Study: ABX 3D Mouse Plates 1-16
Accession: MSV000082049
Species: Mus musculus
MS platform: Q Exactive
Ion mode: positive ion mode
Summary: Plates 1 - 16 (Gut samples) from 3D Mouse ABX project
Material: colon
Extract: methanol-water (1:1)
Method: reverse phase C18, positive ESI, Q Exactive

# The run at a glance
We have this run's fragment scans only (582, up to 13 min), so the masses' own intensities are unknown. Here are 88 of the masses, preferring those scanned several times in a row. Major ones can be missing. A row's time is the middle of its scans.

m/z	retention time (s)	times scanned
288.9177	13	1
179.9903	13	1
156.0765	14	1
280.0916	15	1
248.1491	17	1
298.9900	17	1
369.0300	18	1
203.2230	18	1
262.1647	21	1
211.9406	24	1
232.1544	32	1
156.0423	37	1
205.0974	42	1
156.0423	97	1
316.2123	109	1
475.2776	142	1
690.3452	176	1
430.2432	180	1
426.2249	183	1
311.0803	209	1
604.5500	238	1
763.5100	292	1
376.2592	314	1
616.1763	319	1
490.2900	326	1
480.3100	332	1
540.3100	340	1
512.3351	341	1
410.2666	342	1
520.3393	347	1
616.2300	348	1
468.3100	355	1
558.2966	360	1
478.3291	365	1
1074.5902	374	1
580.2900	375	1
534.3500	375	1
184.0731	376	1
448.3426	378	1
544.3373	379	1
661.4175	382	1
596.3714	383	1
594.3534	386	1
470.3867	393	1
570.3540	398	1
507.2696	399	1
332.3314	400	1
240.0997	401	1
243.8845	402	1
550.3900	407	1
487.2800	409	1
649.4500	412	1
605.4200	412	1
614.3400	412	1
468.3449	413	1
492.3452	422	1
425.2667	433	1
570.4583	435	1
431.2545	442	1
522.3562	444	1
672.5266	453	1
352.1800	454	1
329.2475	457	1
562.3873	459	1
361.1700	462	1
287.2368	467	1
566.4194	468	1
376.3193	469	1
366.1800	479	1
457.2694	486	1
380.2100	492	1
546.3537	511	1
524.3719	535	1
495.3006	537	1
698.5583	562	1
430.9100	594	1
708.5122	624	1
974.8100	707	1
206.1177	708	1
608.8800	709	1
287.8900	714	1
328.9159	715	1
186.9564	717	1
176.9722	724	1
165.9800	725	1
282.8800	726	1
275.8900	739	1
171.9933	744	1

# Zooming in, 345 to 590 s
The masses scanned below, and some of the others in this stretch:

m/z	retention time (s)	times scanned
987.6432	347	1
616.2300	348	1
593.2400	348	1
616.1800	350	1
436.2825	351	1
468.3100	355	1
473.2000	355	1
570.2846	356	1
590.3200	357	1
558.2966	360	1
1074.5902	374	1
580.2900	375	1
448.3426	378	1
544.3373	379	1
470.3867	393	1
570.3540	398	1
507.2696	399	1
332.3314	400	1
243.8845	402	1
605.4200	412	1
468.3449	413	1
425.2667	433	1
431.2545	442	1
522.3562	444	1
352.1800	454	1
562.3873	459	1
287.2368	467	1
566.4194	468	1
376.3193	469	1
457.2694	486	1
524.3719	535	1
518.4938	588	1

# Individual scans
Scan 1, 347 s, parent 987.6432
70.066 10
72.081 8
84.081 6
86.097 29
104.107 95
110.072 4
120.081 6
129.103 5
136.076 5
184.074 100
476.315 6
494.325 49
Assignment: Best ion formula, uncertain: C48H97N2O14P2+. Confidence 0.88.
Fragment ions: 70.066 C4H8N+ | 72.081 C4H10N+ | 84.081 C5H10N+ | 86.097 C5H12N+ | 104.107 C5H14NO+ | 120.081 C8H10N+ | 129.103 C6H13N2O+ | 136.076 C8H10NO+ | 184.074 C5H15NO4P+ | 494.325 C24H49NO7P+

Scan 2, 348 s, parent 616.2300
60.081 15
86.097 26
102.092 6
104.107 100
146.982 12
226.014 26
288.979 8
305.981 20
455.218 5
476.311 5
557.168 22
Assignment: By mass alone: 104.107 C5H14NO+, 102.092 C5H12NO+, 86.097 C5H12N+, 60.081 C3H10N+. Possible markers: 104.107 (choline), 86.097 (leucine or isoleucine immonium).

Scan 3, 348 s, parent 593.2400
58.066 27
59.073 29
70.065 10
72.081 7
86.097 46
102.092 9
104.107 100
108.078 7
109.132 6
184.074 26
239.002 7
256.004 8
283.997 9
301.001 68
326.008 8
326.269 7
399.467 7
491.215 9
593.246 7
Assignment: By mass alone: 104.107 C5H14NO+, 102.092 C5H12NO+, 86.097 C5H12N+, 72.081 C4H10N+, 70.065 C4H8N+, 58.066 C3H8N+. Possible markers: 104.107 (choline).

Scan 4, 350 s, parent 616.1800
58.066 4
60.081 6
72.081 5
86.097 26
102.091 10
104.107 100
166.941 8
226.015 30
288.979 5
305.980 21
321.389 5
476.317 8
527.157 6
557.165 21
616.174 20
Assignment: Tentative formulas, best first: C26H35NO14P+, score 0.16. By mass alone: 104.107 C5H14NO+, 102.091 C5H12NO+, 86.097 C5H12N+, 72.081 C4H10N+, 60.081 C3H10N+. Possible markers: 104.107 (choline), 86.097 (leucine or isoleucine immonium).

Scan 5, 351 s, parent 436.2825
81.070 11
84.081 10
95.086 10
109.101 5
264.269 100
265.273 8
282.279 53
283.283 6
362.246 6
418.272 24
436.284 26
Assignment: A weak lead: LPE O-16:2, C21H42NO6P, [M+H]+. Confidence 0.70.
Fragment ions: 81.070 C6H9+ | 84.081 C5H10N+ | 95.086 C7H11+ | 109.101 C8H13+ | 264.269 C18H34N+ | 282.279 C18H36NO+ | 362.246 C18H37NO4P+ | 418.272 C21H41NO5P+ | 436.284 C21H43NO6P+ precursor

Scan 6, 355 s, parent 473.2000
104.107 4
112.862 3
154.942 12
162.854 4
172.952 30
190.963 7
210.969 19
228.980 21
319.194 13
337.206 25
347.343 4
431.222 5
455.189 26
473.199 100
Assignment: Mass differences fit H2O to 455.189. By mass alone: 104.107 C5H14NO+.

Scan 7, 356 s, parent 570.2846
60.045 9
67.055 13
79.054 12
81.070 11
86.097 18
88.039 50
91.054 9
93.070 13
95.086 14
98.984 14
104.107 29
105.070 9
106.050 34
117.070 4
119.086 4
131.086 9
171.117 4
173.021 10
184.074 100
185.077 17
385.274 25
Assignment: A weak lead: LPS 22:6, C28H44NO9P, [M+H]+. Confidence 0.63.
Fragment ions: 60.045 C2H6NO+ | 67.055 C5H7+ | 79.054 C6H7+ | 81.070 C6H9+ | 86.097 C5H12N+ | 88.039 C3H6NO2+ | 91.054 C7H7+ | 93.070 C7H9+ | 95.086 C7H11+ | 98.984 H4O4P+ | 104.107 C5H14NO+ | 105.070 C8H9+ | 106.050 C3H8NO3+ | 117.070 C9H9+ | 119.086 C9H11+ | 131.086 C10H11+ | 171.117 C13H15+ | 173.021 C3H10O6P+ | 184.074 C5H15NO4P+ | 385.274 C25H37O3+

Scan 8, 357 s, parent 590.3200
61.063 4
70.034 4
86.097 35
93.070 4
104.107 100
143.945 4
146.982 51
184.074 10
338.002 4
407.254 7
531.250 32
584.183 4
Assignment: A weak lead: LPC 22:6, C30H50NO7P, [M+Na]+. Confidence 0.67.
Fragment ions: 86.097 C5H12N+ | 93.070 C7H9+ | 104.107 C5H14NO+ | 146.982 C2H5NaO4P+ | 531.250 C27H41NaO7P+

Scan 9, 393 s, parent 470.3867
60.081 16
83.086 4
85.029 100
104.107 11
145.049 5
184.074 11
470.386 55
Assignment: [M+H]+ of CAR 20:1;O, C27H51NO5 (rule-based lipid annotation). Only the carbons, unsaturation and extra oxygens of the chain are known.
Fragment ions: 60.081 C3H10N+ | 83.086 C6H11+ | 85.029 C4H5O2+ | 104.107 C5H14NO+ | 145.049 C6H9O4+ | 470.386 C27H52NO5+ precursor

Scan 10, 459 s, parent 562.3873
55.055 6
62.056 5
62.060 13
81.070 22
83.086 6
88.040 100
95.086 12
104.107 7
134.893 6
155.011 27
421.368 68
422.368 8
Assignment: LPE 24:2, C29H56NO7P, [M+H]+; lysophosphatidylethanolamine by its class-specific fragments.
Fragment ions: 55.055 C4H7+ | 62.060 C2H8NO+ | 81.070 C6H9+ | 83.086 C6H11+ | 88.040 C3H6NO2+ | 95.086 C7H11+ | 155.011 C3H8O5P+ | 421.368 C27H49O3+

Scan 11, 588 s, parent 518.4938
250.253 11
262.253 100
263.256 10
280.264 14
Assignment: Ion formula C34H64NO2+; adduct and structure open. Confidence 1.00.
Fragment ions: 250.253 C17H32N+ | 262.253 C18H32N+ | 280.264 C18H34NO+

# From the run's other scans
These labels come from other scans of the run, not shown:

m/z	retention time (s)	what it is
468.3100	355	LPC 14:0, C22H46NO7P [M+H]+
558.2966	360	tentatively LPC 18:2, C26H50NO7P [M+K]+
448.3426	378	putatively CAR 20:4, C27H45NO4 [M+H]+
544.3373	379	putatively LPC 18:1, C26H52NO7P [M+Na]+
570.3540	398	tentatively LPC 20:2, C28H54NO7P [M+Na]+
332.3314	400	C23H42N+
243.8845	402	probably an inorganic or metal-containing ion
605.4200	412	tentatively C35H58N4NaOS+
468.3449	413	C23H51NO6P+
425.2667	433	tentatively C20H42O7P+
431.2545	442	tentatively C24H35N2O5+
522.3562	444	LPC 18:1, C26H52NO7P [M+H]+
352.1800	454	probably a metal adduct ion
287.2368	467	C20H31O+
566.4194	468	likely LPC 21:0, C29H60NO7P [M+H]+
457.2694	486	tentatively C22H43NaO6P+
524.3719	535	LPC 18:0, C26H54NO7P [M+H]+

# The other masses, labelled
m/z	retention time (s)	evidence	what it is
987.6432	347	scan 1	tentatively C48H97N2O14P2+
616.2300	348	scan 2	unknown
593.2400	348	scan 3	unknown
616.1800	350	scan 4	unknown
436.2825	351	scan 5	tentatively LPE O-16:2, C21H42NO6P [M+H]+
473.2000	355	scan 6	unknown
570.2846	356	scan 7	tentatively LPS 22:6, C28H44NO9P [M+H]+
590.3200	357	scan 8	tentatively LPC 22:6, C30H50NO7P [M+Na]+
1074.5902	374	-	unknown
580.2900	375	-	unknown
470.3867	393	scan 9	CAR 20:1;O, C27H51NO5 [M+H]+
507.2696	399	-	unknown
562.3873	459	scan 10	LPE 24:2, C29H56NO7P [M+H]+
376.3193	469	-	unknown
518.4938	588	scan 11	C34H64NO2+